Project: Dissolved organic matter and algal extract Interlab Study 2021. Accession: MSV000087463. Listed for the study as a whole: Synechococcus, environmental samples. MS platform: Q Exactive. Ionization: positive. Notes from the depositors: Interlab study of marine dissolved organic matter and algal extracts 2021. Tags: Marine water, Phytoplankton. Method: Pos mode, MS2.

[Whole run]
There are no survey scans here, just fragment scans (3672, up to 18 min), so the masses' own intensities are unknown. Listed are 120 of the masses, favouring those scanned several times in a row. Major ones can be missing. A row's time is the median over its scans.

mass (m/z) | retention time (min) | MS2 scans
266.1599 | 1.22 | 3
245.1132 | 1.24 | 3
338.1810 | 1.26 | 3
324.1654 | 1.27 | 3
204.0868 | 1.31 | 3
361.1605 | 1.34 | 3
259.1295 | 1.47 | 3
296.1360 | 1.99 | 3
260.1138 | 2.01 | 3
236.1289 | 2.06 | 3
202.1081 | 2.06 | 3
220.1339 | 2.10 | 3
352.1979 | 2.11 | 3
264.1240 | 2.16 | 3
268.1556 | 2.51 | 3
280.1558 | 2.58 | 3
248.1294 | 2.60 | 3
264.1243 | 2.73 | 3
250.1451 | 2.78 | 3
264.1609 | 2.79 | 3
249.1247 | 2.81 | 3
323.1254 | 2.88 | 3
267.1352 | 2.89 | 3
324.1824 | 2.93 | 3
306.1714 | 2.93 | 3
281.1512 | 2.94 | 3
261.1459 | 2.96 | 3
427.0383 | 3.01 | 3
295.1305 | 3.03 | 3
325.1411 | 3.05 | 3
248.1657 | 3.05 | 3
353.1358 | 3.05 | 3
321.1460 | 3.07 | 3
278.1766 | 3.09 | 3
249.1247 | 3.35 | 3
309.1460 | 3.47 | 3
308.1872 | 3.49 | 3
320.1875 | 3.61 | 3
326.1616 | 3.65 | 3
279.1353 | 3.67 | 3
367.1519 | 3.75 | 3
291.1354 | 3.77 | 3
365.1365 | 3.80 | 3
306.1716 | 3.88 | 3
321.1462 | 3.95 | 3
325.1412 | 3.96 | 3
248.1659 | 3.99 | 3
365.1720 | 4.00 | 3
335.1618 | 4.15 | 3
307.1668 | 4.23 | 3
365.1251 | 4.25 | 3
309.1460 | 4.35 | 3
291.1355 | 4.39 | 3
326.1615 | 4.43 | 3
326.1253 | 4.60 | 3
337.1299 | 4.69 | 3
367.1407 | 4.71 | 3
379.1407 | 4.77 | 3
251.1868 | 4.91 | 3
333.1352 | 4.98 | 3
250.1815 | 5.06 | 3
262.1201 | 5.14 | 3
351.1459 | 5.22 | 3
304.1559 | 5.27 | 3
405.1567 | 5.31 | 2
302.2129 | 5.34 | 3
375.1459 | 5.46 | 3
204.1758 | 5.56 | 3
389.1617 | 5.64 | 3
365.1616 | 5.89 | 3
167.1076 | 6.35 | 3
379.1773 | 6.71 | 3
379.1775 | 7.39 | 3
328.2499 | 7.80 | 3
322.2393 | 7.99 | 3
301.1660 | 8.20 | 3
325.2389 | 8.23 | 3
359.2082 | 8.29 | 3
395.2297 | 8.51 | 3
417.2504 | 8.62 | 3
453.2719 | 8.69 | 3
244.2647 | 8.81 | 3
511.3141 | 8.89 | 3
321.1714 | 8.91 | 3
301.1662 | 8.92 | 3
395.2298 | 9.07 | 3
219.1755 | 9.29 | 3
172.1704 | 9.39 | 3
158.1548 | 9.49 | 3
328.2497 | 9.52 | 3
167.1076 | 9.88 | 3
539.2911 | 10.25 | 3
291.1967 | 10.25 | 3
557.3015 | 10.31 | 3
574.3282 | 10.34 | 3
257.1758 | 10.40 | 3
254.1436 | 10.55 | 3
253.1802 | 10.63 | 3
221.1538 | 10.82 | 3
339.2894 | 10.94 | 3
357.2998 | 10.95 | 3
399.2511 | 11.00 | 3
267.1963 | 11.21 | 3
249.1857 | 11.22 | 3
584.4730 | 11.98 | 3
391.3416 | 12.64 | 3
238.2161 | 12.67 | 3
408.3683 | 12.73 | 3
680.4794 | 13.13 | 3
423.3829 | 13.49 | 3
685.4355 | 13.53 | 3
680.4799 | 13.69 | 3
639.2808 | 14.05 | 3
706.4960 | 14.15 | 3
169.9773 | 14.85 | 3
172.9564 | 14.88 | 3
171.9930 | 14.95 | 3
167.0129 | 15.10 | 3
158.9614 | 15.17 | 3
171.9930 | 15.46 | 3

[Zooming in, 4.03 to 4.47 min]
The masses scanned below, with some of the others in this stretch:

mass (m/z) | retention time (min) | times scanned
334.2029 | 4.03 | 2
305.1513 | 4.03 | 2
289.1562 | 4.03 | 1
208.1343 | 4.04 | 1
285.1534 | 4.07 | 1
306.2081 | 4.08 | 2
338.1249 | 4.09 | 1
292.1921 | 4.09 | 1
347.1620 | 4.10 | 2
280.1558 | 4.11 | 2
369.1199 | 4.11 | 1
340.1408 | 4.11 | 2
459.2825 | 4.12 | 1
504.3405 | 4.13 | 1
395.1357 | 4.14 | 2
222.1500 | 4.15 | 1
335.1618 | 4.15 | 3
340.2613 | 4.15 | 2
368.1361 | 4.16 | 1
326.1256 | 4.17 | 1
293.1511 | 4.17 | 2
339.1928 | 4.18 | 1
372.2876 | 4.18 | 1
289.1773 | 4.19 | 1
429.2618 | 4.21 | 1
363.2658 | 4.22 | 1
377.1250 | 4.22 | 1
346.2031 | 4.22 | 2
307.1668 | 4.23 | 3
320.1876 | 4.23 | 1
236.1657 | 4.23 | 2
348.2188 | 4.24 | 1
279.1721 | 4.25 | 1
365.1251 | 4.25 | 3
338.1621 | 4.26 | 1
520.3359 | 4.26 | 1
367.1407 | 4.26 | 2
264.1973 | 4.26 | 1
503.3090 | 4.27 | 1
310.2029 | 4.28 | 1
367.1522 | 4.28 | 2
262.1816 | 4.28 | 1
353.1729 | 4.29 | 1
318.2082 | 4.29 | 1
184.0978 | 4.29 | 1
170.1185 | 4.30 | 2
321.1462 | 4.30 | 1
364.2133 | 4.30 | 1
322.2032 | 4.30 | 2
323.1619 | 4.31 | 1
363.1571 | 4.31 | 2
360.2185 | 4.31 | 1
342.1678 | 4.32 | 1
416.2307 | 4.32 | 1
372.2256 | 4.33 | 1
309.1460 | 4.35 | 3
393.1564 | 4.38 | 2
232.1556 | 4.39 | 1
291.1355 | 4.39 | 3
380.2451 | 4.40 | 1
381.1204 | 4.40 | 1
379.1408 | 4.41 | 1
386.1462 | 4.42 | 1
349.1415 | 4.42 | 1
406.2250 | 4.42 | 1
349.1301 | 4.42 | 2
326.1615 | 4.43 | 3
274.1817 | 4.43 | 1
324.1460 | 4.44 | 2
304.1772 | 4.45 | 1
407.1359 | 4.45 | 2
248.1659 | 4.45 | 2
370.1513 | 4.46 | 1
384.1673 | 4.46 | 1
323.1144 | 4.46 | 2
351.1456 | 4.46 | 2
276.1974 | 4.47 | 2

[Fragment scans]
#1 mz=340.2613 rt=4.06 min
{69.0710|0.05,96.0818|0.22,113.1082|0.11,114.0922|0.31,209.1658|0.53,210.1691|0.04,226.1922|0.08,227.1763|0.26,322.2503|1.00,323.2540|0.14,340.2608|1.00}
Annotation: [M+H]+ of C18H33N3O3, probably O=C1CCCCCNC(=O)CCCCCNC(=O)CCCCCN1.
Ranked candidates for C18H33N3O3 [M+H]+: O=C1CCCCCNC(=O)CCCCCNC(=O)CCCCCN1 0.75; other 0.25
Annotated peaks: 69.0710 = C5H9+; 96.0818 = C6H10N+; 113.1082 = C6H13N2+; 114.0922 = C6H12NO+; 209.1658 = C12H21N2O+; 226.1922 = C12H24N3O+; 227.1763 = C12H23N2O2+; 322.2503 = C18H32N3O2+ (H2O lost); 340.2608 = precursor

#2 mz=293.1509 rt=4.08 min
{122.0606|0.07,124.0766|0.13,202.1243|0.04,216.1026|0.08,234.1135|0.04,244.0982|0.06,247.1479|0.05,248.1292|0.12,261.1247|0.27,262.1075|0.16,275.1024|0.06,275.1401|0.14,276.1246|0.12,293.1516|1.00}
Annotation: Composition C15H21N2O4+; not identified further.
Annotated peaks: 122.0606 = C7H8NO+; 124.0766 = C7H10NO+; 202.1243 = C13H16NO+ (C2H5NO3 lost); 216.1026 = C13H14NO2+ (C2H7NO2 lost); 234.1135 = C13H16NO3+ (C2H5NO lost); 244.0982 = C14H14NO3+; 248.1292 = C14H18NO3+ (CH3NO lost); 261.1247 = C14H17N2O3+ (CH4O lost); 262.1075 = C14H16NO4+ (CH5N lost); 275.1401 = C15H19N2O3+ (H2O lost); 276.1246 = C15H18NO4+ (NH3 lost); 293.1516 = precursor

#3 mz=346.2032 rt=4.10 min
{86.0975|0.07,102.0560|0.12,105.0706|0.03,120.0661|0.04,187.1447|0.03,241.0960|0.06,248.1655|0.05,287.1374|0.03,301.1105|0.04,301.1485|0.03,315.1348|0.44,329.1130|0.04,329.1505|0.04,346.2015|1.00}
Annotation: By mass alone: 120.0661 C4H10NO3+, 105.0706 C8H9+, 102.0560 C4H8NO2+, 86.0975 C5H12N+. Often a marker: 86.0975 (leucine or isoleucine immonium); isomers are possible.

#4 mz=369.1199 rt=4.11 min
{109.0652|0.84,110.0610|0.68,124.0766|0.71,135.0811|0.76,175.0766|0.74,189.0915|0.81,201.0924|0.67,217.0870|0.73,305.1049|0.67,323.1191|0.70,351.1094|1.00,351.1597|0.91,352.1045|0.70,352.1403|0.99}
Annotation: Ion C17H21O9+, likely [M+H]+ of C17H20O9; structure open.
Annotated peaks: 109.0652 = C7H9O+; 175.0766 = C11H11O2+; 189.0915 = C12H13O2+; 201.0924 = C13H13O2+; 217.0870 = C13H13O3+; 305.1049 = C16H17O6+ (CH2O2 + H2O lost); 351.1094 = C17H19O8+ (H2O lost)

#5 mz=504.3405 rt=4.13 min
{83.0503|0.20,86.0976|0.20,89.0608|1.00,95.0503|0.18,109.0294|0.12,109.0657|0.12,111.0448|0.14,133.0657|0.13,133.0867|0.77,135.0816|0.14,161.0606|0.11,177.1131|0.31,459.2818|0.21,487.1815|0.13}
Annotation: Candidate ion formulas, none certain: C26H50NO6S+, score 0.11. Losses from the precursor: C2H7N to 459.2818. By mass alone: 109.0657 C7H9O+, 109.0294 C6H5O2+, 95.0503 C6H7O+, 89.0608 C4H9O2+, 86.0976 C5H12N+, 83.0503 C5H7O+. Often a marker: 89.0608 (polyethylene glycol unit), 86.0976 (leucine or isoleucine immonium); isomers are possible.

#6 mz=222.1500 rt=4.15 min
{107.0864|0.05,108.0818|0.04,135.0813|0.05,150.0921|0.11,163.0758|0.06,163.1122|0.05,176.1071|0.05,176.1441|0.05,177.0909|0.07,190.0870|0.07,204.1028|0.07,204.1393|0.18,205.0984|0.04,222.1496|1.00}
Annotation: Composition C13H20NO2+; not identified further.
Annotated peaks: 107.0864 = C8H11+; 108.0818 = C7H10N+; 150.0921 = C9H12NO+ (C4H8O lost); 163.0758 = C10H11O2+ (C3H9N lost); 163.1122 = C11H15O+ (C2H5NO lost); 176.1071 = C11H14NO+ (C2H6O lost); 176.1441 = C12H18N+ (CH2O2 lost); 204.1393 = C13H18NO+ (H2O lost); 222.1496 = precursor

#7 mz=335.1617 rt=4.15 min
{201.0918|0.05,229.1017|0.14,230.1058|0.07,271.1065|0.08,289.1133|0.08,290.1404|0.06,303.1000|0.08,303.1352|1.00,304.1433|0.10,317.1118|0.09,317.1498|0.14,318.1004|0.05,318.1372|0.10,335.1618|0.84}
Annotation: Composition C17H23N2O5+; not identified further.
Annotated peaks: 201.0918 = C13H13O2+; 290.1404 = C16H20NO4+ (CH3NO lost); 303.1352 = C16H19N2O4+ (CH4O lost); 317.1498 = C17H21N2O4+ (H2O lost); 318.1372 = C17H20NO5+ (NH3 lost); 335.1618 = precursor

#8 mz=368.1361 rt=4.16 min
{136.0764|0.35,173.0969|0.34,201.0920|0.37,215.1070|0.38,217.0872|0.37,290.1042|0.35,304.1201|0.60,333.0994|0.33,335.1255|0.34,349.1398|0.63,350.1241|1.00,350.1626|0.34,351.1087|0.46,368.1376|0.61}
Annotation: Composition C17H22NO8+; not identified further.
Annotated peaks: 136.0764 = C8H10NO+; 173.0969 = C12H13O+; 201.0920 = C13H13O2+; 215.1070 = C14H15O2+; 217.0872 = C13H13O3+; 290.1042 = C15H16NO5+ (C2H6O3 lost); 304.1201 = C16H18NO5+ (CH2O2 + H2O lost); 333.0994 = C17H17O7+ (H2O + NH3 lost); 350.1241 = C17H20NO7+ (H2O lost); 351.1087 = C17H19O8+ (NH3 lost); 368.1376 = precursor

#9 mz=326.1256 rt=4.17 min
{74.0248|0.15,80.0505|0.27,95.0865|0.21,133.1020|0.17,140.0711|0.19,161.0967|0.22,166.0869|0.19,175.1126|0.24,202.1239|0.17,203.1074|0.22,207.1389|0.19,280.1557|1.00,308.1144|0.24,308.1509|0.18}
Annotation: Ion C15H20NO7+, likely [M+H]+ of C15H19NO7; structure open.
Ranked candidates for C15H19NO7 [M+H]+: O=C(O)CCCC(NC(Cc1ccc(O)cc1)C(=O)O)C(=O)O 0.12; other 0.88
Annotated peaks: 74.0248 = C2H4NO2+; 80.0505 = C5H6N+; 95.0865 = C7H11+; 140.0711 = C7H10NO2+; 161.0967 = C11H13O+; 166.0869 = C9H12NO2+; 175.1126 = C12H15O+; 202.1239 = C13H16NO+; 203.1074 = C13H15O2+; 207.1389 = C13H19O2+; 308.1144 = C15H18NO6+ (H2O lost)

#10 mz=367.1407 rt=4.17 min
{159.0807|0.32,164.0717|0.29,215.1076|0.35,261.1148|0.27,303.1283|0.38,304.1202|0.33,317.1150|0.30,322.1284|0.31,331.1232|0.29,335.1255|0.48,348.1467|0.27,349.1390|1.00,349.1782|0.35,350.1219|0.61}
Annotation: Unknown.

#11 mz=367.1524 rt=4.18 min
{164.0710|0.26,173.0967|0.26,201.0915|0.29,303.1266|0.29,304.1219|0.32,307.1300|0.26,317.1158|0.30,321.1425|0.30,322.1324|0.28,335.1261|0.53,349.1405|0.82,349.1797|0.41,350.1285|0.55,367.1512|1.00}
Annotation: Ion formula probably C18H19N6O3+.
Annotated peaks: 164.0710 = C9H10NO2+; 173.0967 = C12H13O+; 201.0915 = C13H13O2+; 304.1219 = C17H14N5O+ (CH5NO2 lost); 317.1158 = C17H13N6O+; 322.1324 = C17H16N5O2+ (CH3NO lost); 335.1261 = C17H15N6O2+ (CH4O lost); 350.1285 = C18H16N5O3+ (NH3 lost); 367.1512 = precursor

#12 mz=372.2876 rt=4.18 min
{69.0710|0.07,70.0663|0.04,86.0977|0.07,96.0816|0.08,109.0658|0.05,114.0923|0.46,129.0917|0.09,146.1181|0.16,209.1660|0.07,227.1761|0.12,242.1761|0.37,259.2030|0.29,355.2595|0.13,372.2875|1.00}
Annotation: Ion C19H38N3O4+, likely [M+H]+ of C19H37N3O4; structure open.
Annotated peaks: 69.0710 = C5H9+; 70.0663 = C4H8N+; 86.0977 = C5H12N+; 96.0816 = C6H10N+; 109.0658 = C7H9O+; 114.0923 = C6H12NO+; 129.0917 = C7H13O2+; 146.1181 = C7H16NO2+; 209.1660 = C12H21N2O+; 227.1761 = C12H23N2O2+; 242.1761 = C13H24NO3+; 259.2030 = C13H27N2O3+; 355.2595 = C19H35N2O4+ (NH3 lost); 372.2875 = precursor

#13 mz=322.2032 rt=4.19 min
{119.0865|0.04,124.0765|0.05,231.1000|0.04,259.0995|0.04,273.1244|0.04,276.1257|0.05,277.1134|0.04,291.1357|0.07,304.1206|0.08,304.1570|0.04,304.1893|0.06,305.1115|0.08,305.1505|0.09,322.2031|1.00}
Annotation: Ion formula probably C18H28NO4+.

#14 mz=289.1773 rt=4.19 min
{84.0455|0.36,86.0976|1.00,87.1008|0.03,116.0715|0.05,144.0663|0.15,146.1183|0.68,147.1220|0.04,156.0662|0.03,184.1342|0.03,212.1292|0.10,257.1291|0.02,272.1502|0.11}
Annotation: Ion C13H25N2O5+, likely [M+H]+ of C13H24N2O5; structure open. Likely class: Carboxylic acids and derivatives.
Ranked candidates for C13H24N2O5 [M+H]+: COC(=O)C(N)CCC(=O)NC(CC(C)C)C(=O)OC (in silico) 0.13; other 0.87
Annotated peaks: 84.0455 = C4H6NO+; 86.0976 = C5H12N+; 116.0715 = C5H10NO2+; 144.0663 = C6H10NO3+; 146.1183 = C7H16NO2+; 212.1292 = C11H18NO3+ (C2H7NO2 lost); 272.1502 = C13H22NO5+ (NH3 lost)

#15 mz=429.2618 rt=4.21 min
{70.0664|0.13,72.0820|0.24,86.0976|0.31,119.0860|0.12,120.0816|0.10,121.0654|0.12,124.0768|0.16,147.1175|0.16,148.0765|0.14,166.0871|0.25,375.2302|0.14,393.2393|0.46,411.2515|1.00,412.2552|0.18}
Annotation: Ion C21H37N2O7+, likely [M+H]+ of C21H36N2O7; structure open.
Annotated peaks: 70.0664 = C4H8N+; 72.0820 = C4H10N+; 86.0976 = C5H12N+; 119.0860 = C9H11+; 120.0816 = C8H10N+; 121.0654 = C8H9O+; 124.0768 = C7H10NO+; 147.1175 = C11H15+; 148.0765 = C9H10NO+; 166.0871 = C9H12NO2+; 375.2302 = C21H31N2O4+ (3 H2O lost); 393.2393 = C21H33N2O5+ (2 H2O lost); 411.2515 = C21H35N2O6+ (H2O lost)

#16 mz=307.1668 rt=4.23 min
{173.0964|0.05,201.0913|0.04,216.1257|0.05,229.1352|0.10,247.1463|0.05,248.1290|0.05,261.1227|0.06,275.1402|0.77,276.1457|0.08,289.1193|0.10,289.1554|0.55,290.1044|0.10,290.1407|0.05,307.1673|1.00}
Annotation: Composition C16H23N2O4+; not identified further.
Annotated peaks: 173.0964 = C12H13O+; 201.0913 = C13H13O2+; 229.1352 = C14H17N2O+ (C2H6O3 lost); 247.1463 = C14H19N2O2+ (C2H4O2 lost); 248.1290 = C14H18NO3+ (C2H5NO lost); 275.1402 = C15H19N2O3+ (CH4O lost); 289.1554 = C16H21N2O3+ (H2O lost); 290.1407 = C16H20NO4+ (NH3 lost); 307.1673 = precursor

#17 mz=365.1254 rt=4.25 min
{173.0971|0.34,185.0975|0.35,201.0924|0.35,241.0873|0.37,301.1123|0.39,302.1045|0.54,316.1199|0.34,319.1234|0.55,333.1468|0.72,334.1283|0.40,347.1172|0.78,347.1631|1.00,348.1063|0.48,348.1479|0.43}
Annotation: Ion C18H21O8+, likely [M+H]+ of C18H20O8; structure open.

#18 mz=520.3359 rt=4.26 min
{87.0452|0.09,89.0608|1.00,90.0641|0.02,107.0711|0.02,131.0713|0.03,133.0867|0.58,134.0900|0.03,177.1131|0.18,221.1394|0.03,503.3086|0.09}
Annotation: [M+NH4]+, C22H46O12, OCCOCCOCCOCCOCCOCCOCCOCCOCCOCCOCCO, undecaethylene glycol [level 2].
Annotated peaks: 87.0452 = C4H7O2+; 89.0608 = C4H9O2+ (*CCOCCO); 131.0713 = C6H11O3+; 177.1131 = C8H17O4+ (*CCOCCOCCOCCO); 221.1394 = C10H21O5+ (*CCOCCOCCOCCOCCO); 503.3086 = C22H47O12+ (NH3 lost)

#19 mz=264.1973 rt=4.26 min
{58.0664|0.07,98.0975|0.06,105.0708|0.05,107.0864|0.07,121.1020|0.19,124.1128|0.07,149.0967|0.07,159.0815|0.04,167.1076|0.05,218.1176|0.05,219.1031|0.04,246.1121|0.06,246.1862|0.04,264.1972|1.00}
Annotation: Composition C16H26NO2+; not identified further.
Annotated peaks: 58.0664 = C3H8N+; 98.0975 = C6H12N+; 105.0708 = C8H9+; 107.0864 = C8H11+; 124.1128 = C8H14N+; 149.0967 = C10H13O+; 167.1076 = C10H15O2+ (C6H11N lost); 246.1862 = C16H24NO+ (H2O lost); 264.1972 = precursor

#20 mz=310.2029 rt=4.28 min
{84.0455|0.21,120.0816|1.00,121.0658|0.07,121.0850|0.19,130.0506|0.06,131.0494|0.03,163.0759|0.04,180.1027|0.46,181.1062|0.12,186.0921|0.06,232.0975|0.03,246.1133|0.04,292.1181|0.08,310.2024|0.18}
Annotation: Composition C17H28NO4+; not identified further.
Annotated peaks: 84.0455 = C4H6NO+; 120.0816 = C8H10N+; 121.0658 = C8H9O+; 130.0506 = C5H8NO3+; 180.1027 = C10H14NO2+; 310.2024 = precursor

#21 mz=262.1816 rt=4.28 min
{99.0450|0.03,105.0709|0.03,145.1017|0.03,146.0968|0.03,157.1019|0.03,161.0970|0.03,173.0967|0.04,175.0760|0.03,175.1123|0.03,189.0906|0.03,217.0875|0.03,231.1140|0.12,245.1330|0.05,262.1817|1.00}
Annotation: Composition C16H24NO2+; not identified further.
Annotated peaks: 99.0450 = C5H7O2+; 105.0709 = C8H9+; 145.1017 = C11H13+; 146.0968 = C10H12N+; 157.1019 = C12H13+; 161.0970 = C11H13O+; 173.0967 = C12H13O+ (C4H11NO lost); 175.0760 = C11H11O2+ (C5H13N lost); 175.1123 = C12H15O+ (C4H9NO lost); 262.1817 = precursor

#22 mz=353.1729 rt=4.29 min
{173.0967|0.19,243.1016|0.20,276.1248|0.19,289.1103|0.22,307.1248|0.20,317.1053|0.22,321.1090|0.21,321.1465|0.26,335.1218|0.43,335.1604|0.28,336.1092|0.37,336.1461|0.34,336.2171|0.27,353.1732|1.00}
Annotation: Ion formula probably C20H26NaO4+. This ion alone may not settle the call.

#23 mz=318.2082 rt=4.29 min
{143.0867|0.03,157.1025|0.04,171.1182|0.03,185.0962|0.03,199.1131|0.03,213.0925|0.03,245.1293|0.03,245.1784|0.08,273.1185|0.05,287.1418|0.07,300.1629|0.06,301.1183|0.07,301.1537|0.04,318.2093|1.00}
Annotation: Composition C19H28NO3+; not identified further.
Annotated peaks: 143.0867 = C11H11+; 157.1025 = C12H13+; 171.1182 = C13H15+; 185.0962 = C13H13O+; 199.1131 = C14H15O+; 245.1784 = C16H23NO+•; 318.2093 = precursor

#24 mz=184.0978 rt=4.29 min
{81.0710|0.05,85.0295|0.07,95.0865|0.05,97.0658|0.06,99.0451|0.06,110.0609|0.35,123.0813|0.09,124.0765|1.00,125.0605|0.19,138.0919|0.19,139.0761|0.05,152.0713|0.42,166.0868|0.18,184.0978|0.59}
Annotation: Ion C9H14NO3+, likely [M+H]+ of C9H13NO3; structure open.
Annotated peaks: 81.0710 = C6H9+; 85.0295 = C4H5O2+ (C5H9NO lost); 95.0865 = C7H11+ (C2H3NO3 lost); 97.0658 = C6H9O+ (C3H5NO2 lost); 99.0451 = C5H7O2+ (C4H7NO lost); 110.0609 = C6H8NO+ (C3H6O2 lost); 124.0765 = C7H10NO+ (C2H4O2 lost); 125.0605 = C7H9O2+ (C2H5NO lost); 138.0919 = C8H12NO+ (CH2O2 lost); 139.0761 = C8H11O2+ (CH3NO lost); 152.0713 = C8H10NO2+ (CH4O lost); 166.0868 = C9H12NO2+ (H2O lost); 184.0978 = precursor

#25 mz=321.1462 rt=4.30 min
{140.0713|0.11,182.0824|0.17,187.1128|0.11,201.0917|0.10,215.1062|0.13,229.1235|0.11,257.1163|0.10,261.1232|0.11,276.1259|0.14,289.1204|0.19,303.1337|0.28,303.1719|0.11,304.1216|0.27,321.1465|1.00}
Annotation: Composition C16H21N2O5+; not identified further. A better scan would help confirm this.
Annotated peaks: 140.0713 = C7H10NO2+; 182.0824 = C9H12NO3+; 187.1128 = C13H15O+; 201.0917 = C13H13O2+; 229.1235 = C15H17O2+ (CH4N2O3 lost); 257.1163 = C11H17N2O5+ (C5H4 lost); 276.1259 = C15H18NO4+ (CH3NO lost); 289.1204 = C15H17N2O4+ (CH4O lost); 304.1216 = C16H18NO5+ (NH3 lost); 321.1465 = precursor

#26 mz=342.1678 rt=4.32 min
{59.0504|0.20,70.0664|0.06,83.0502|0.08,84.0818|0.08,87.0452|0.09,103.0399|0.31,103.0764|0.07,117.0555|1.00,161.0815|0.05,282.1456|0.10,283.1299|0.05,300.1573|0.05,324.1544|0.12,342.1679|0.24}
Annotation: Ion formula probably C15H24N3O6+.
Annotated peaks: 59.0504 = C3H7O+; 70.0664 = C4H8N+; 83.0502 = C5H7O+; 84.0818 = C5H10N+; 87.0452 = C4H7O2+; 103.0399 = C4H7O3+; 103.0764 = C5H11O2+; 117.0555 = C5H9O3+; 161.0815 = C7H13O4+; 282.1456 = C13H20N3O4+ (C2H4O2 lost); 283.1299 = C13H19N2O5+ (C2H5NO lost); 300.1573 = C13H22N3O5+ (C2H2O lost); 342.1679 = precursor

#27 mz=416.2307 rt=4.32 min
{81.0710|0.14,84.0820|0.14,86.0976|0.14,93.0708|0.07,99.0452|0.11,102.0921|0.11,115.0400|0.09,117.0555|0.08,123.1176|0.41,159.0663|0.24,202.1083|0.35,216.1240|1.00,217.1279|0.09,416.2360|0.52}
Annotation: Candidate ion formulas, none certain: C20H34NO8+, score 0.52. If C20H34NO8+: peaks explained: 216.1240 C10H18NO4+, 202.1083 C9H16NO4+, 159.0663 C7H11O4+, 123.1176 C9H15+, 117.0555 C5H9O3+, 115.0400 C5H7O3+, 99.0452 C5H7O2+, 93.0708 C7H9+, 81.0710 C6H9+.

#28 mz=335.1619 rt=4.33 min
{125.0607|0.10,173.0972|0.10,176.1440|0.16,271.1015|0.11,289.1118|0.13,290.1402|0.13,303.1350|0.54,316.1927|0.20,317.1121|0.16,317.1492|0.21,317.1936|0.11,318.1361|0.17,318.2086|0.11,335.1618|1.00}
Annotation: Ion C17H23N2O5+, likely [M+H]+ of C17H22N2O5; structure open. A better scan would help confirm this.
Annotated peaks: 125.0607 = C7H9O2+; 173.0972 = C12H13O+; 176.1440 = C12H18N+; 290.1402 = C16H20NO4+ (CH3NO lost); 303.1350 = C16H19N2O4+ (CH4O lost); 318.1361 = C17H20NO5+ (NH3 lost); 335.1618 = precursor

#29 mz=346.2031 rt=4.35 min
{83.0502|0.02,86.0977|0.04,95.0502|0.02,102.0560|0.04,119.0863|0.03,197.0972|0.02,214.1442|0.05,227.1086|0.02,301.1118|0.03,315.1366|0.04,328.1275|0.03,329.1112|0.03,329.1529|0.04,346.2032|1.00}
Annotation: Composition C20H28NO4+; not identified further.
Annotated peaks: 83.0502 = C5H7O+; 95.0502 = C6H7O+; 119.0863 = C9H11+; 197.0972 = C14H13O+; 214.1442 = C11H20NO3+; 227.1086 = C15H15O2+; 346.2032 = precursor

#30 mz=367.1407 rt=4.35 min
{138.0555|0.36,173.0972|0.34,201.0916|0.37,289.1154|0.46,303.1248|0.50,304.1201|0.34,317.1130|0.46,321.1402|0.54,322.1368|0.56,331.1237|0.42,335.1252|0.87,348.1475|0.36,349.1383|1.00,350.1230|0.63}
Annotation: Losses from the precursor: CH2O2 + H2O to 303.1248.

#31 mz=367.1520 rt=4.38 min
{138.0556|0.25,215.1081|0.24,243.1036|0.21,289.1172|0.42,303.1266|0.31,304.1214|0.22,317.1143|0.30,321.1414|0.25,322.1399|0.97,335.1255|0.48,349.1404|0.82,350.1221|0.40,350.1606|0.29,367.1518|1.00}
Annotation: Ion formula probably C17H23N2O7+. A better scan would help confirm this.
Annotated peaks: 138.0556 = C7H8NO2+; 215.1081 = C14H15O2+; 243.1036 = C15H15O3+; 289.1172 = C12H19NO7+•; 304.1214 = C16H18NO5+ (CH5NO2 lost); 317.1143 = C16H17N2O5+; 335.1255 = C16H19N2O6+ (CH4O lost); 349.1404 = C17H21N2O6+ (H2O lost); 367.1518 = precursor

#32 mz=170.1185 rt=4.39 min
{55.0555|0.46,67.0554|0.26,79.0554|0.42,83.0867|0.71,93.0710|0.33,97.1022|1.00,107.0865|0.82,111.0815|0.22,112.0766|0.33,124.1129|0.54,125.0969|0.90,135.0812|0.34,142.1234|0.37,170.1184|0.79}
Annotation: Composition C9H16NO2+; not identified further.
Ranked candidates for C9H17NO3 [M+H-H2O]+: 9-amino-9-oxononanoic acid, NC(=O)CCCCCCCC(=O)O 0.10; other 0.90
Annotated peaks: 55.0555 = C4H7+; 67.0554 = C5H7+; 79.0554 = C6H7+ (C3H9NO2 lost); 83.0867 = C6H11+ (C3H5NO2 lost); 93.0710 = C7H9+ (C2H7NO2 lost); 97.1022 = C7H13+ (C2H3NO2 lost); 107.0865 = C8H11+ (CH5NO2 lost); 111.0815 = C7H11O+ (C2H5NO lost); 112.0766 = C6H10NO+ (C3H6O lost); 124.1129 = C8H14N+ (CH2O2 lost); 125.0969 = C8H13O+ (CH3NO lost); 142.1234 = C8H16NO+ (CO lost); 170.1184 = precursor

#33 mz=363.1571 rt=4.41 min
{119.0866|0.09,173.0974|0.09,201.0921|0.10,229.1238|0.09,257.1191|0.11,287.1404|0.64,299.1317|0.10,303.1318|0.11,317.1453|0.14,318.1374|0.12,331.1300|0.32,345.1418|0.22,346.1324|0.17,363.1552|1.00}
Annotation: Losses from the precursor: NH3 to 346.1324, CH4O to 331.1300, CH3NO to 318.1374. By mass alone: 119.0866 C9H11+.

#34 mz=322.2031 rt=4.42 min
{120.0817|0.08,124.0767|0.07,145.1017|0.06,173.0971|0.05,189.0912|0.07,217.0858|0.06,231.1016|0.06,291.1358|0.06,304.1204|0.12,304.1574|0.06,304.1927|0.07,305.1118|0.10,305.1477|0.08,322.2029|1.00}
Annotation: Ion formula probably C18H28NO4+.

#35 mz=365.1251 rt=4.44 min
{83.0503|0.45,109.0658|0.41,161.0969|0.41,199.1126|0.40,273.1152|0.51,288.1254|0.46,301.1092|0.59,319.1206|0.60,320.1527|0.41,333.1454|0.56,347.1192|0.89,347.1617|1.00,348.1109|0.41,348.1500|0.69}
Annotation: Ion C18H21O8+, likely [M+H]+ of C18H20O8; structure open.
Annotated peaks: 83.0503 = C5H7O+; 109.0658 = C7H9O+; 161.0969 = C11H13O+; 199.1126 = C14H15O+; 273.1152 = C16H17O4+ (C2H4O4 lost); 301.1092 = C17H17O5+ (CH2O2 + H2O lost); 319.1206 = C17H19O6+ (CH2O2 lost)

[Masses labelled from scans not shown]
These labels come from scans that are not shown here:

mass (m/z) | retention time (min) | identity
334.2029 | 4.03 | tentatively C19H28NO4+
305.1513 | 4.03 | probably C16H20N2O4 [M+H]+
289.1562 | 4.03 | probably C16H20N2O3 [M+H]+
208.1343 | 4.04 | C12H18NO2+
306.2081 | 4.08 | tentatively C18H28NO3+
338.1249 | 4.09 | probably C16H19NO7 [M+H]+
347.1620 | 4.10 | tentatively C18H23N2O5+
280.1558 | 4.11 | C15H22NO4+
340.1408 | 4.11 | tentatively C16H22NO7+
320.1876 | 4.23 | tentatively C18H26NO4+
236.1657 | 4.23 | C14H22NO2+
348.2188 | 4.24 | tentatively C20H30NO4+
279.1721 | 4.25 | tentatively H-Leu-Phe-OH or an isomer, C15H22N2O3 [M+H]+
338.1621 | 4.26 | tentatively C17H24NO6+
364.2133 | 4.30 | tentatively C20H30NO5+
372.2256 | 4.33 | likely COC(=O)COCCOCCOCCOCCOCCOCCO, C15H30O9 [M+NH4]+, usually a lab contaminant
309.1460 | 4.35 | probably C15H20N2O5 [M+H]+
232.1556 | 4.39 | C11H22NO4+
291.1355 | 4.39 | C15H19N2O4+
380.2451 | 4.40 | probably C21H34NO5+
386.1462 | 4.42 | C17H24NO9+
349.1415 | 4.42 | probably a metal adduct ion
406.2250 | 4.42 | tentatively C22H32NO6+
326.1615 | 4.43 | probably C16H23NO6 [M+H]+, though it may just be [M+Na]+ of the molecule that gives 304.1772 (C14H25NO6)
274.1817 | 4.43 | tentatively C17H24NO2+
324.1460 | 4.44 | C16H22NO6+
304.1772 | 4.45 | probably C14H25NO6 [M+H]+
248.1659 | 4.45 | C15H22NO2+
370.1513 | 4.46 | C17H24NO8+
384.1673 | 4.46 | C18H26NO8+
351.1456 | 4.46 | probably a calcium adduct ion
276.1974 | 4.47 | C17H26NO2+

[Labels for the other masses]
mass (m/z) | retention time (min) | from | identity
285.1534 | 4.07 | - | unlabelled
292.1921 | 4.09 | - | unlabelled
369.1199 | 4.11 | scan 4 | probably C17H20O9 [M+H]+
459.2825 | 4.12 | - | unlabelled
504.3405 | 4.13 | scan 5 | unlabelled
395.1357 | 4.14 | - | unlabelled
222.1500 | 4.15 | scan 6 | C13H20NO2+
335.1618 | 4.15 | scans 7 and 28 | probably C17H22N2O5 [M+H]+
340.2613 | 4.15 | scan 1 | likely O=C1CCCCCNC(=O)CCCCCNC(=O)CCCCCN1, C18H33N3O3 [M+H]+, usually a lab contaminant
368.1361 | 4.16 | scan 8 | C17H22NO8+
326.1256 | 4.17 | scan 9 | probably C15H19NO7 [M+H]+
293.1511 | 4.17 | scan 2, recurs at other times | C15H21N2O4+ (perhaps background, or a peak's tail)
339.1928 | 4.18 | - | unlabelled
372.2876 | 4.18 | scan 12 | probably C19H37N3O4 [M+H]+
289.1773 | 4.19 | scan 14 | probably C13H24N2O5 [M+H]+
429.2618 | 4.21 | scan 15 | probably C21H36N2O7 [M+H]+
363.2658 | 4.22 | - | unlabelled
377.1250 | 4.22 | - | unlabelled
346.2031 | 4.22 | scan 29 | C20H28NO4+
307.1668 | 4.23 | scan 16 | C16H23N2O4+
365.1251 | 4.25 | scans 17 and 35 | probably C18H20O8 [M+H]+
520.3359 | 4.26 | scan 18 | putatively undecaethylene glycol, C22H46O12 [M+NH4]+, usually a lab contaminant
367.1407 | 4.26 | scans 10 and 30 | unlabelled
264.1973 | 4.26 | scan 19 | C16H26NO2+
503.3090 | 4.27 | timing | probably [M+H]+ of the molecule that gives 520.3359 (putatively undecaethylene glycol), usually a lab contaminant
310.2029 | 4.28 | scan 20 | C17H28NO4+
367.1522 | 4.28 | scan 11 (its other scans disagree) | tentatively C18H19N6O3+
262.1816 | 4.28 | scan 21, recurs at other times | C16H24NO2+ (perhaps background, or a peak's tail)
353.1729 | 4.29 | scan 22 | tentatively C20H26NaO4+
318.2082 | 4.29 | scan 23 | C19H28NO3+
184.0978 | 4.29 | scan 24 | probably C9H13NO3 [M+H]+
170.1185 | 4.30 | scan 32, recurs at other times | C9H16NO2+ (perhaps background, or a peak's tail)
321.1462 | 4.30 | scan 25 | probably C16H21N2O5+
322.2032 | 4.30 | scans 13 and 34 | tentatively C18H28NO4+
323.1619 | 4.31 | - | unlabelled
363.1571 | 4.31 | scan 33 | unlabelled
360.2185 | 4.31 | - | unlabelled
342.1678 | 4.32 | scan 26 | tentatively C15H24N3O6+
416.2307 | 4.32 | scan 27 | unlabelled
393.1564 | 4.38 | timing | probably [M+K]+ of the molecule that gives 372.2256 (likely COC(=O)COCCOCCOCCOCCOCCOCCO), usually a lab contaminant
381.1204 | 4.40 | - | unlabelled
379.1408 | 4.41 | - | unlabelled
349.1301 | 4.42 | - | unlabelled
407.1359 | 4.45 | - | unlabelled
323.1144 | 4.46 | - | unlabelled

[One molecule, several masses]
- At 4.26 min, 2 masses probably come from one molecule, putatively undecaethylene glycol (C22H46O12), usually a lab contaminant: 520.3359 [M+NH4]+ and 503.3090 [M+H]+.
- At 4.33 min, 2 masses probably come from one molecule, likely COC(=O)COCCOCCOCCOCCOCCOCCO (C15H30O9), usually a lab contaminant: 372.2256 [M+NH4]+ and 393.1564 [M+K]+.